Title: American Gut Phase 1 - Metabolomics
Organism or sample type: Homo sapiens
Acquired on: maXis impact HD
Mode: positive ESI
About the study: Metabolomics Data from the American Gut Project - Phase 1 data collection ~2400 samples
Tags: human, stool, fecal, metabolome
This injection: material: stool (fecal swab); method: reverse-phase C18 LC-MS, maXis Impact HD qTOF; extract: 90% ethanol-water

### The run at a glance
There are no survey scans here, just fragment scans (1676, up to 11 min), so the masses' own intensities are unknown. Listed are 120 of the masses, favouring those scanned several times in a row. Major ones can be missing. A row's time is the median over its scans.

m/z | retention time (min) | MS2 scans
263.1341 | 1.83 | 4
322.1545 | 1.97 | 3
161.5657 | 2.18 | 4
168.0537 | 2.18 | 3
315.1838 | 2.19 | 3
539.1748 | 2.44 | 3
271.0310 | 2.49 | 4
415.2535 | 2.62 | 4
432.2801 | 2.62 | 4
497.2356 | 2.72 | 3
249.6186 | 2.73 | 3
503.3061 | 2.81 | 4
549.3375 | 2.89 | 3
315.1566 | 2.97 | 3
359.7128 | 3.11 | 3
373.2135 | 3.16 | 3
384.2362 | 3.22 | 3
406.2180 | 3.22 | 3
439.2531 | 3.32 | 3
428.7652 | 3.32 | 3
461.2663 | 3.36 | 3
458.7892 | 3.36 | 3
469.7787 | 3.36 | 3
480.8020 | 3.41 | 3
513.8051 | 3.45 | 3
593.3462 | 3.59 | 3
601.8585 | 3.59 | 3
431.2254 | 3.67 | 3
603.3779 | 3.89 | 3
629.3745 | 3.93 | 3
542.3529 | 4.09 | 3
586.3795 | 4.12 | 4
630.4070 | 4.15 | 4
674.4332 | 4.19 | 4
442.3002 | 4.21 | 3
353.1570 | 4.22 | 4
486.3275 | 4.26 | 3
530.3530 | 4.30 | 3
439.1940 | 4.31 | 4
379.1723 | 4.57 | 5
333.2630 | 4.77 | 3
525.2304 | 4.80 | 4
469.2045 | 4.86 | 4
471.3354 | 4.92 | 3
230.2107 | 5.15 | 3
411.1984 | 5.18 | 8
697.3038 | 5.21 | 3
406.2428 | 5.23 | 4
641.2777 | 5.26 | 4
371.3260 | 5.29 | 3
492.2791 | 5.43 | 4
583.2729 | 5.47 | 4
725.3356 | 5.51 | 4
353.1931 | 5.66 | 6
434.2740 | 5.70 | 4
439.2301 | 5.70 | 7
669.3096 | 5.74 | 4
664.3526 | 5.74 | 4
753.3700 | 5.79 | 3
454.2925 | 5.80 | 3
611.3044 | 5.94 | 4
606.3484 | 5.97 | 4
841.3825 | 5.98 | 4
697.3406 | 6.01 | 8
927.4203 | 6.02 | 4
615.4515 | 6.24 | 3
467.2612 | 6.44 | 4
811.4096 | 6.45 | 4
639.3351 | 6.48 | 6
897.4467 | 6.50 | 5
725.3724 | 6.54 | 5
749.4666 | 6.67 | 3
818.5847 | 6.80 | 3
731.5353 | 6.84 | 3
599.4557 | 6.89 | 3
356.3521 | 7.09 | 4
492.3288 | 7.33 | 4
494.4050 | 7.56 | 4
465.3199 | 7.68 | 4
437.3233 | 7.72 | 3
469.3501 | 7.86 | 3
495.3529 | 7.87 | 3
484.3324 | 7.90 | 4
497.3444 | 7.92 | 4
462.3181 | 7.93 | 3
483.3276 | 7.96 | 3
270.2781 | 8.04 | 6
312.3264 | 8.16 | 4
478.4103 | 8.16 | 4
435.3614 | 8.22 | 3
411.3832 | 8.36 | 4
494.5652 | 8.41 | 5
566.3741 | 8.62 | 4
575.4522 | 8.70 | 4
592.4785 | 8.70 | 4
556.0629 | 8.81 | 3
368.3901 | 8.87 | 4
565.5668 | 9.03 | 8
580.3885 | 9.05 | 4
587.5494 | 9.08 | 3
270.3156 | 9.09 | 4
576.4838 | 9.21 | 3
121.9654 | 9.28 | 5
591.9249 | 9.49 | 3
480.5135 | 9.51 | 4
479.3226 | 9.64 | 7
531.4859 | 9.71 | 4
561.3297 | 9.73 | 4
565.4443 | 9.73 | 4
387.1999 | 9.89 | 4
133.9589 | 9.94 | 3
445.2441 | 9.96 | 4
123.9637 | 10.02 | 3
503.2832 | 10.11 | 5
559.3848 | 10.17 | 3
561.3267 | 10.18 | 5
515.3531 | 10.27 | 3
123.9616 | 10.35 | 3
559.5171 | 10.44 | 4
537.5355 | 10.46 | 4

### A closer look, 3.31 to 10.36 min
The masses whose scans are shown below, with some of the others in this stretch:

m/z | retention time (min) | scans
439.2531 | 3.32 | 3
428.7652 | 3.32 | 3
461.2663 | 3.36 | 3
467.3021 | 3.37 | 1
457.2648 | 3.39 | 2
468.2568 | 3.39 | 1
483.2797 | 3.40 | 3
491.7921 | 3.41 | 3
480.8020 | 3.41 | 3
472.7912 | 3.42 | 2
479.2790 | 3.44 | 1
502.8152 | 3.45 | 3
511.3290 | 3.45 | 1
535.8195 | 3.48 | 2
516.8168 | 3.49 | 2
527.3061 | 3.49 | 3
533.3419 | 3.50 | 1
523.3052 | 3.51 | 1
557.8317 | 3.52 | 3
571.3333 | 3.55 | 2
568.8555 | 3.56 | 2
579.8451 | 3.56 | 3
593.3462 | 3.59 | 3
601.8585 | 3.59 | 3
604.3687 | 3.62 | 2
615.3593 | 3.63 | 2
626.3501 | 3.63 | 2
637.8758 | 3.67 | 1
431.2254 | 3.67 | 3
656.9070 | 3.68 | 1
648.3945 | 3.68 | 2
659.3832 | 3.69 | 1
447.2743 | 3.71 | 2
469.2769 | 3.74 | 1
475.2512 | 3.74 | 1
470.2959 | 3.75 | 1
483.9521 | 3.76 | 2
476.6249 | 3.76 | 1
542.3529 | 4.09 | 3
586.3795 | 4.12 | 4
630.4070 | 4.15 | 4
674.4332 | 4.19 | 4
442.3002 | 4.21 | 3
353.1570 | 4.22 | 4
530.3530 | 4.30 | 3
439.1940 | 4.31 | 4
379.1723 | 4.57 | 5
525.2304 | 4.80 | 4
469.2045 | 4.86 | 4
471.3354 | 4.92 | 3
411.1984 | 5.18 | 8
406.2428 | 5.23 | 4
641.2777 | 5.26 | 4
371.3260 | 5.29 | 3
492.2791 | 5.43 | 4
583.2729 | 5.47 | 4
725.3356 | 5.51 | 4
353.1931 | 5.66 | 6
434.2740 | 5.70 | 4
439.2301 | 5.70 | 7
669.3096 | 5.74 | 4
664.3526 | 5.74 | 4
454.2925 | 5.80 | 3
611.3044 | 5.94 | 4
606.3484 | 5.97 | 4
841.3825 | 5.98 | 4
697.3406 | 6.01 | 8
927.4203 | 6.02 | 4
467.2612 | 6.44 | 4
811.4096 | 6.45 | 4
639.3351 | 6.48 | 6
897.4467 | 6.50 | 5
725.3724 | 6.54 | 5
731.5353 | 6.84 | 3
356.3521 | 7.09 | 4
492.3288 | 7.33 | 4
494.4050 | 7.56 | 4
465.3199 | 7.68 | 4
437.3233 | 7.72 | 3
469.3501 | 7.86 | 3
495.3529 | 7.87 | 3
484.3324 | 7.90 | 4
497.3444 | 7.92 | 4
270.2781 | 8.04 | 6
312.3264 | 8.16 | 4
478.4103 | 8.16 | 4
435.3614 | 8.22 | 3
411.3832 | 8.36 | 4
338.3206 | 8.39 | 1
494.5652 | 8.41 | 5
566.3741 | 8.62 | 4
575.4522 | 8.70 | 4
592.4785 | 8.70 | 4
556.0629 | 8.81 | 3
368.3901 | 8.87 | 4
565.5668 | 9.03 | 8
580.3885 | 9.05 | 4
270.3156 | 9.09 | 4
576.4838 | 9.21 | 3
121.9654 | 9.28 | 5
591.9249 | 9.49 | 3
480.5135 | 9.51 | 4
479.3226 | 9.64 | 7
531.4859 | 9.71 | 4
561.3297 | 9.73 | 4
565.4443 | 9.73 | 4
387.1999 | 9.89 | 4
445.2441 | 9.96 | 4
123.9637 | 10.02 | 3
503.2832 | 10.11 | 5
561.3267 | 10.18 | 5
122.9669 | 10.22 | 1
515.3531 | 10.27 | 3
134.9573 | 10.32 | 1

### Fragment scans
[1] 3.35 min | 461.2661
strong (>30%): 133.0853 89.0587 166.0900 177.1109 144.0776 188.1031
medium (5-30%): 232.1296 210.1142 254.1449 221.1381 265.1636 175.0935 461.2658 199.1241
Small ions: 89.0587 C4H9O2+.

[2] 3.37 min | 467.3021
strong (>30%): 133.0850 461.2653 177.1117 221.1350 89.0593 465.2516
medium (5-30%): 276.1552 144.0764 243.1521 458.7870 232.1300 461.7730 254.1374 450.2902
Tentative composition C26H43O7+. A better scan would help confirm this. Some main peaks are unassigned, so the spectrum may be mixed.

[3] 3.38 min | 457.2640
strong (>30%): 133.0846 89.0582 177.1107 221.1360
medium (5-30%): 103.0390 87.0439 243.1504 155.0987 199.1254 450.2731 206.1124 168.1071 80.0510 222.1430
Ion formula C20H41O11+; adduct and structure open. A better scan would help confirm this.

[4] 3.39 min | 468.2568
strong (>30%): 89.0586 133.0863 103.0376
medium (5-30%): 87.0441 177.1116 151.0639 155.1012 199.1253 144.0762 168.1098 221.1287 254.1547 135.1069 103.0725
Small ions: 144.0762 C5H10N3O2+, 133.0863 C6H13O3+, 89.0586 C4H9O2+, 87.0441 C4H7O2+.

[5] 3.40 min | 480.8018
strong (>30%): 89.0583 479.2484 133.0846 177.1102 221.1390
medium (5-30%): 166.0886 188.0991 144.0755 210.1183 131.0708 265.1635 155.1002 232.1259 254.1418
Small ions: 144.0755 C5H10N3O2+, 131.0708 C6H11O3+.

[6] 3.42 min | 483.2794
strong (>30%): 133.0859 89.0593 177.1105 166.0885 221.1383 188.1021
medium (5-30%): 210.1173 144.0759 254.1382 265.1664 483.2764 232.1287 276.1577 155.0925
Small ions: 144.0759 C5H10N3O2+, 133.0859 C6H13O3+, 89.0593 C4H9O2+.

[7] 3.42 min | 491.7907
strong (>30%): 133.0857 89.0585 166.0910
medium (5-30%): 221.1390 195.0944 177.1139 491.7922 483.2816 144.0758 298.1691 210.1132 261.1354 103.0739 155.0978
Small ions: 144.0758 C5H10N3O2+.

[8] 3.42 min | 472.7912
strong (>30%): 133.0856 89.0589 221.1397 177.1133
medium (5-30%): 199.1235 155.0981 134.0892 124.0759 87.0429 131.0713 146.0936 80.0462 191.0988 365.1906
Small ions: 124.0759 C7H10NO+, 89.0589 C4H9O2+, 87.0429 C4H7O2+.

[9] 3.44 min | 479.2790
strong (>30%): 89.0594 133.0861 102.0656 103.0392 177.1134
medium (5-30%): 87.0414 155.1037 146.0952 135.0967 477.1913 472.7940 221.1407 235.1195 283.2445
Small ions: 133.0861 C6H13O3+, 103.0392 C4H7O3+, 102.0656 C3H8N3O+, 89.0594 C4H9O2+.

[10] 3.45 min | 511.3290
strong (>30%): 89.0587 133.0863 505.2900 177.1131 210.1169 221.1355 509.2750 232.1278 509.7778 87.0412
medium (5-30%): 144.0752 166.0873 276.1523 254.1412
Tentative composition C28H47O8+. A better scan would help confirm this. Some main peaks are unassigned, so the spectrum may be mixed.

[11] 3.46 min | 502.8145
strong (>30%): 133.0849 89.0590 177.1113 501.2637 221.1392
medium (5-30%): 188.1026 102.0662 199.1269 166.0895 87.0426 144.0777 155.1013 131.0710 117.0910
Small ions: 117.0910 C6H13O2+, 89.0590 C4H9O2+.

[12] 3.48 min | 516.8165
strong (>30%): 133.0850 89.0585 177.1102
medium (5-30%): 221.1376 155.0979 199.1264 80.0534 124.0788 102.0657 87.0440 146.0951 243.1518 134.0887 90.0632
Small ions: 102.0657 C3H8N3O+, 87.0440 C4H7O2+.

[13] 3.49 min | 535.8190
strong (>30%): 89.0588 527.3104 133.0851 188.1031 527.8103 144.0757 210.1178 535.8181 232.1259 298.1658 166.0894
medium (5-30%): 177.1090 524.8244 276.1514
Small ions: 144.0757 C5H10N3O2+, 89.0588 C4H9O2+.

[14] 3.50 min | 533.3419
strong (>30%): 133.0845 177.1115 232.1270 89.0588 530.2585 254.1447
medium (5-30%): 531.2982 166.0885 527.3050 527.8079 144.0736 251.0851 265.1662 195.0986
Small ions: 89.0588 C4H9O2+.

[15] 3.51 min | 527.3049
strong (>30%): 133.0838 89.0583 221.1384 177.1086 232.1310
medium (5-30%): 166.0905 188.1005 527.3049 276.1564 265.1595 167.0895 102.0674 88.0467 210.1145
Tentative composition C24H47O12+. A better scan would help confirm this. Some main peaks are unassigned, so the spectrum may be mixed.

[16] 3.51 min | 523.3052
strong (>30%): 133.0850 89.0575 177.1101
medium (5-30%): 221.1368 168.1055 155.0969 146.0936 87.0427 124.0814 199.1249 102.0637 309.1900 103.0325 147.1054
Tentative composition C32H43O6+. A better scan would help confirm this. Some main peaks are unassigned, so the spectrum may be mixed.

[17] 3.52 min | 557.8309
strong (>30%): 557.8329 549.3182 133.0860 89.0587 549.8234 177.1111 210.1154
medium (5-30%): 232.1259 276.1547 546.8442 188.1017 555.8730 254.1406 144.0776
Small ions: 133.0860 C6H13O3+, 89.0587 C4H9O2+.

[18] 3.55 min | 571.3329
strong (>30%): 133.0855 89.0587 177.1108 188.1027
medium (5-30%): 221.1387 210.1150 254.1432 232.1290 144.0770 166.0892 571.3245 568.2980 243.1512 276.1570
Tentative composition C26H51O13+. This ion alone may not settle the call. Confidence 0.52.
Fragment ions:
89.0587 C4H9O2+
133.0855 C6H13O3+
177.1108 C8H17O4+
221.1387 C10H21O5+
571.3245 precursor

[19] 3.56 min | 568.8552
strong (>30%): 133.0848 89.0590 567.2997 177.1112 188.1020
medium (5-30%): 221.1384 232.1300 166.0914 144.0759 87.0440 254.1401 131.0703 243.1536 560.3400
Small ions: 144.0759 C5H10N3O2+, 131.0703 C6H11O3+, 89.0590 C4H9O2+, 87.0440 C4H7O2+.

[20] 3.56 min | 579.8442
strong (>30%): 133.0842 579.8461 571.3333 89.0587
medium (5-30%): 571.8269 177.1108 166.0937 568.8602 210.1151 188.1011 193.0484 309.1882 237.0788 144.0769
Small ions: 89.0587 C4H9O2+.

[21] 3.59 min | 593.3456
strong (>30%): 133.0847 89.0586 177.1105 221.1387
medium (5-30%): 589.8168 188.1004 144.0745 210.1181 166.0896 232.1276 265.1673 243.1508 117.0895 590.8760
Small ions: 89.0586 C4H9O2+.

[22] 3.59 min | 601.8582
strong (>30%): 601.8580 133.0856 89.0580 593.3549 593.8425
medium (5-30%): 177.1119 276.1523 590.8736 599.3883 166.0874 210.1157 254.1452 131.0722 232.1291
No annotation.

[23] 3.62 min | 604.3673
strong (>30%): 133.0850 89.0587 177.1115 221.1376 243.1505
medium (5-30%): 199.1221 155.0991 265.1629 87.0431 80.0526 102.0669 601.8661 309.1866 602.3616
Tentative composition C30H54NO11+. A better scan would help confirm this. Confidence 0.85.
Fragment ions:
87.0431 C4H7O2+
89.0587 C4H9O2+
133.0850 C6H13O3+
177.1115 C8H17O4+
221.1376 C10H21O5+
265.1629 C12H25O6+

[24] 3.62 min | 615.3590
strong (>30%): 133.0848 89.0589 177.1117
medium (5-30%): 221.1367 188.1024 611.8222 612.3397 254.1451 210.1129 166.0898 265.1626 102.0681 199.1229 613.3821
Tentative composition C28H55O14+. This ion alone may not settle the call. Confidence 0.85.
Fragment ions:
89.0589 C4H9O2+
133.0848 C6H13O3+
177.1117 C8H17O4+
221.1367 C10H21O5+
265.1626 C12H25O6+

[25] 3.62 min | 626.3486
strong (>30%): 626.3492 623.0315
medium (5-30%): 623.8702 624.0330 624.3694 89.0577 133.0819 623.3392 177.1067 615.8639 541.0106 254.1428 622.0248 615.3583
Tentative composition C30H53NNaO11+. This ion alone may not settle the call. Some main peaks are unassigned, so the spectrum may be mixed.

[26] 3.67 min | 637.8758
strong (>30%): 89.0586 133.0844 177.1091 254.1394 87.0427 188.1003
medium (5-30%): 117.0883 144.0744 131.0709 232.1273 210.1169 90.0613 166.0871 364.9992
Small ions: 131.0709 C6H11O3+, 89.0586 C4H9O2+.

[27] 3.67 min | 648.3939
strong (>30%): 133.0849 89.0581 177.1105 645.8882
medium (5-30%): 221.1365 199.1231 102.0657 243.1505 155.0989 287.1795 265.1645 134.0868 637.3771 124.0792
Tentative composition C32H58NO12+. A better scan would help confirm this.

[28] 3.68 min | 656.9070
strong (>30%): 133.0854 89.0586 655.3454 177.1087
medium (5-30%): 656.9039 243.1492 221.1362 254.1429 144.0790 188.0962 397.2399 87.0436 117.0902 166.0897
Small ions: 89.0586 C4H9O2+, 87.0436 C4H7O2+.

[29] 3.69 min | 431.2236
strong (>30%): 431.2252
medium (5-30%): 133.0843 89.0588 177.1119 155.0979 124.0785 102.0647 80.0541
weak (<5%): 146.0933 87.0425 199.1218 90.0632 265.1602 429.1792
Tentative composition C19H36NaO9+. This ion alone may not settle the call.

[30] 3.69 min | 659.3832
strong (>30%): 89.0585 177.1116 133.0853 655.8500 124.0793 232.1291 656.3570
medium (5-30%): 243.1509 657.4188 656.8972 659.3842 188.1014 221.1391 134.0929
Unknown.

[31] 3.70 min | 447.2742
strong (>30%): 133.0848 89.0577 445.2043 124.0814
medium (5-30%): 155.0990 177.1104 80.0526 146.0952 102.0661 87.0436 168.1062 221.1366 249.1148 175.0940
Tentative composition C26H39O6+. A better scan would help confirm this. Some main peaks are unassigned, so the spectrum may be mixed.

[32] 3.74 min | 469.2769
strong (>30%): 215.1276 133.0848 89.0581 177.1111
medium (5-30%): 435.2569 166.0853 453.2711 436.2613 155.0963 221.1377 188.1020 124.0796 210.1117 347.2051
Tentative composition C25H41O8+. A better scan would help confirm this. Confidence 0.69.
Fragment ions:
133.0848 C6H13O3+
177.1111 C8H17O4+
215.1276 C11H19O4+
221.1377 C10H21O5+
347.2051 C17H31O7+ (C8H10O lost)

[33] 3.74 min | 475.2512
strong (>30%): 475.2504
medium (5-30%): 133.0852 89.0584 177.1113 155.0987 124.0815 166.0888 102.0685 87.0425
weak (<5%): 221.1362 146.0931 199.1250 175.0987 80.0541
Tentative composition C21H40NaO10+. This ion alone may not settle the call.

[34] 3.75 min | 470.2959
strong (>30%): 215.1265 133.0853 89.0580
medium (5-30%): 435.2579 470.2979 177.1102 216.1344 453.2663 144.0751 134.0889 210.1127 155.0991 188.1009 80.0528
Ion C21H44NO10+, likely [M+NH4]+ of C21H40O10; structure open. Confidence 0.87.
Ranked candidates for C21H40O10 [M+NH4]+:
O=C(O)CCCCCCCC(=O)OCCOCCOCCOCCOCCOCCO (in silico) 17%
none of these 83%
Fragment ions:
133.0853 C6H13O3+
210.1127 C11H16NO3+
215.1265 C11H19O4+
435.2579 C21H39O9+ (H2O + NH3 lost)
453.2663 C21H41O10+ (NH3 lost)
470.2979 precursor

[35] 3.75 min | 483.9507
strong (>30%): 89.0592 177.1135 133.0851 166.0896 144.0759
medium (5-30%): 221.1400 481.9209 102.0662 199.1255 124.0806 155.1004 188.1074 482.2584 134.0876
Small ions: 144.0759 C5H10N3O2+, 89.0592 C4H9O2+.

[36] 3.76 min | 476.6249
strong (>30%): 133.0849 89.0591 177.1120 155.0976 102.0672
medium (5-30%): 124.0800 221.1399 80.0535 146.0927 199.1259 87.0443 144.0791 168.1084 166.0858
Small ions: 89.0591 C4H9O2+, 87.0443 C4H7O2+.

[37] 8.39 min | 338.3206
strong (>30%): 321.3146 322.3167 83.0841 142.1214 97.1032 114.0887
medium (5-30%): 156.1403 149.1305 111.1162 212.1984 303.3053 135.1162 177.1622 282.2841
Small ions: 135.1162 C10H15+, 111.1162 C8H15+.

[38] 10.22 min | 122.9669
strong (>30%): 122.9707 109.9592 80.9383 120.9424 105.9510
Reads as inorganic or metal-containing ion. Confidence 0.65.

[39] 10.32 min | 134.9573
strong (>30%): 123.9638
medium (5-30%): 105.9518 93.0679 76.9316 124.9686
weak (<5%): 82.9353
Reads as inorganic or metal-containing ion. Confidence 0.65.

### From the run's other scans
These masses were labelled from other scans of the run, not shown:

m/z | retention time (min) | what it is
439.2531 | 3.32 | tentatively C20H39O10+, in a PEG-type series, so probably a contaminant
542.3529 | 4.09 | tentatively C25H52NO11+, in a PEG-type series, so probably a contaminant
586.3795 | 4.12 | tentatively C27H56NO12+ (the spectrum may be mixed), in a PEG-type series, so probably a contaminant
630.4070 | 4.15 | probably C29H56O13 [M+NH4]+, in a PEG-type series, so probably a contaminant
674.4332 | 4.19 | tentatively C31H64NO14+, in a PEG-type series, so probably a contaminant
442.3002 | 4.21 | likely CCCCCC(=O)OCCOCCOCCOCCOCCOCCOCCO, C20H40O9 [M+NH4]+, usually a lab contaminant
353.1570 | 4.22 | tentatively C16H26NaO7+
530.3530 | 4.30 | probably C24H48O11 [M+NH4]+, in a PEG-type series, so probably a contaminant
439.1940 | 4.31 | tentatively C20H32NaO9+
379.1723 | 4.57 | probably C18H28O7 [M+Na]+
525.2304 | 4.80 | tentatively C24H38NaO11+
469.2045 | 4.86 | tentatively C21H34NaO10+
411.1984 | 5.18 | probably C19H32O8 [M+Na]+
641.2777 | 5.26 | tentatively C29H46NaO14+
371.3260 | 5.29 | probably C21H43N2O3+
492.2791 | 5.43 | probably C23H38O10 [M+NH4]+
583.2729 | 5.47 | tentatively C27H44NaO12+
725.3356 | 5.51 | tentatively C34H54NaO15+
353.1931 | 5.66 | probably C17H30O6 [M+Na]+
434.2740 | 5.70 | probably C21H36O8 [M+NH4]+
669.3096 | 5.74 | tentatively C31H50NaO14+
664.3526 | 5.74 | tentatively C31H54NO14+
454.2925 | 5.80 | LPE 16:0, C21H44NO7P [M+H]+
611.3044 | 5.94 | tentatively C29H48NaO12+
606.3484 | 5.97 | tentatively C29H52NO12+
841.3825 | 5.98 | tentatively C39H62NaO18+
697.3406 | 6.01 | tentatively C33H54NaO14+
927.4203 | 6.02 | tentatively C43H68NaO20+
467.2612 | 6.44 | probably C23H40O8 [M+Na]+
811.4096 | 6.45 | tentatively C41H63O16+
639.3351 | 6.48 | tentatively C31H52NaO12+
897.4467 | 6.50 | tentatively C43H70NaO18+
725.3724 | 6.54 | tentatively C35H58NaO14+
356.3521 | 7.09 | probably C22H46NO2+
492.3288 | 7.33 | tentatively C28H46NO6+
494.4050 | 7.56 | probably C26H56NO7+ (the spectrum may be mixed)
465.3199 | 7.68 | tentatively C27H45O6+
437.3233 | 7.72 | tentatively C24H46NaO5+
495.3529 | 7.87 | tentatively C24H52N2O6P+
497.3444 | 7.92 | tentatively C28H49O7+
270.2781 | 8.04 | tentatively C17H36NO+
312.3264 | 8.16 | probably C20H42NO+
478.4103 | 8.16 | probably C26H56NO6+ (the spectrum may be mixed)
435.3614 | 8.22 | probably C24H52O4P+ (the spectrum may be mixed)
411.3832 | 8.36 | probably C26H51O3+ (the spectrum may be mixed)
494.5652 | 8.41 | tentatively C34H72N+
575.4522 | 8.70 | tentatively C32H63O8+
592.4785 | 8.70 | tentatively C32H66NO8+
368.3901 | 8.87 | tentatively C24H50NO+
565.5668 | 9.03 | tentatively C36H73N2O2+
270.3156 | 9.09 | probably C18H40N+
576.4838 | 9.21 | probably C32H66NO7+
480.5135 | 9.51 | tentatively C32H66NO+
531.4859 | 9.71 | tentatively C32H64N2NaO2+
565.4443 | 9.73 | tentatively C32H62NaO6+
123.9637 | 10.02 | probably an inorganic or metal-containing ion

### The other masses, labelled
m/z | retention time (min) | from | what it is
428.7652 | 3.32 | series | likely a PEG-type polymer or detergent, one of a series 44.026 Da apart in neutral mass
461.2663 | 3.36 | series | likely a PEG-type polymer or detergent, one of a series 44.026 Da apart in neutral mass
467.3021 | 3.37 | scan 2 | tentatively C26H43O7+ (the spectrum may be mixed)
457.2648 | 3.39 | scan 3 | probably C20H41O11+, in a PEG-type series, so probably a contaminant
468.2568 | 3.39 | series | likely a PEG-type polymer or detergent, one of a series 44.026 Da apart in neutral mass
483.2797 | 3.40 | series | likely a PEG-type polymer or detergent, one of a series 44.026 Da apart in neutral mass
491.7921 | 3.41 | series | likely a PEG-type polymer or detergent, one of a series 44.026 Da apart in neutral mass
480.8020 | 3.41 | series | likely a PEG-type polymer or detergent, one of a series 44.026 Da apart in neutral mass
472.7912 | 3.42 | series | likely a PEG-type polymer or detergent, one of a series 44.026 Da apart in neutral mass
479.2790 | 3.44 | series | likely a PEG-type polymer or detergent, one of a series 44.026 Da apart in neutral mass
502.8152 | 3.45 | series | likely a PEG-type polymer or detergent, one of a series 44.026 Da apart in neutral mass
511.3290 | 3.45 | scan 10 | tentatively C28H47O8+ (the spectrum may be mixed)
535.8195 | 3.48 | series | likely a PEG-type polymer or detergent, one of a series 44.026 Da apart in neutral mass
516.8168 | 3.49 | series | likely a PEG-type polymer or detergent, one of a series 44.026 Da apart in neutral mass
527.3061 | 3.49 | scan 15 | tentatively C24H47O12+ (the spectrum may be mixed), in a PEG-type series, so probably a contaminant
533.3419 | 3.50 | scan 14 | unknown
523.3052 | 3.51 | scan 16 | tentatively C32H43O6+ (the spectrum may be mixed)
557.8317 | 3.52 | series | likely a PEG-type polymer or detergent, one of a series 44.026 Da apart in neutral mass
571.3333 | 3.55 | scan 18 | tentatively C26H51O13+, in a PEG-type series, so probably a contaminant
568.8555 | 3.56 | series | likely a PEG-type polymer or detergent, one of a series 44.026 Da apart in neutral mass
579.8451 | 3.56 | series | likely a PEG-type polymer or detergent, one of a series 44.026 Da apart in neutral mass
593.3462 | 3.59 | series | likely a PEG-type polymer or detergent, one of a series 44.026 Da apart in neutral mass
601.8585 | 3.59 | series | likely a PEG-type polymer or detergent, one of a series 44.026 Da apart in neutral mass
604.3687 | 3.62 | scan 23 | tentatively C30H54NO11+, in a PEG-type series, so probably a contaminant
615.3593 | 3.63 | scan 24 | tentatively C28H55O14+, in a PEG-type series, so probably a contaminant
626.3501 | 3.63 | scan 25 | tentatively C30H53NNaO11+ (the spectrum may be mixed)
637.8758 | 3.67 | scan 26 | unknown
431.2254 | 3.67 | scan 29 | tentatively C19H36NaO9+
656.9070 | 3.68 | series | likely a PEG-type polymer or detergent, one of a series 44.026 Da apart in neutral mass
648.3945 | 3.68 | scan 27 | tentatively C32H58NO12+, in a PEG-type series, so probably a contaminant
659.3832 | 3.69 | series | likely a PEG-type polymer or detergent, one of a series 44.026 Da apart in neutral mass
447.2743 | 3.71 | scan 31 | tentatively C26H39O6+ (the spectrum may be mixed), in a PEG-type series, so probably a contaminant
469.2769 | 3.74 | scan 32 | tentatively C25H41O8+
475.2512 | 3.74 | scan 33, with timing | probably [M+Na]+ of the molecule that gives 470.2959 (C21H40O10)
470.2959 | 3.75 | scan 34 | probably C21H40O10 [M+NH4]+
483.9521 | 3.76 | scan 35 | unknown
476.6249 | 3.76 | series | likely a PEG-type polymer or detergent, one of a series 44.026 Da apart in neutral mass
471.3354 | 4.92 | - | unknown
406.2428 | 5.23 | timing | probably [M+NH4]+ of the molecule that gives 411.1984 (C19H32O8)
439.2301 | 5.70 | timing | probably [M+Na]+ of the molecule that gives 434.2740 (C21H36O8)
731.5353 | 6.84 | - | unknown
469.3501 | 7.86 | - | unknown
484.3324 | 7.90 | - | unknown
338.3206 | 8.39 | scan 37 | unknown
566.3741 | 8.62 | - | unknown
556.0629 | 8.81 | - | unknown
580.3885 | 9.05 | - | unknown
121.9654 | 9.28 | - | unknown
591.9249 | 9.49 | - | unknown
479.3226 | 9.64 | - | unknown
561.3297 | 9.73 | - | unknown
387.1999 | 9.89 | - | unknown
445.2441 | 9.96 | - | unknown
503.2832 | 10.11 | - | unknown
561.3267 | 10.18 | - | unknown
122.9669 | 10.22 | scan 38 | probably an inorganic or metal-containing ion
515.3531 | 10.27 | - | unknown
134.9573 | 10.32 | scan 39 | probably an inorganic or metal-containing ion

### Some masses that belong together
- At 3.75 min, 2 masses probably come from one molecule, C21H40O10: 470.2959 [M+NH4]+ and 475.2512 [M+Na]+.
- At 5.18 min, 2 masses probably come from one molecule, C19H32O8: 411.1984 [M+Na]+ and 406.2428 [M+NH4]+.
- At 5.70 min, 2 masses probably come from one molecule, C21H36O8: 434.2740 [M+NH4]+ and 439.2301 [M+Na]+.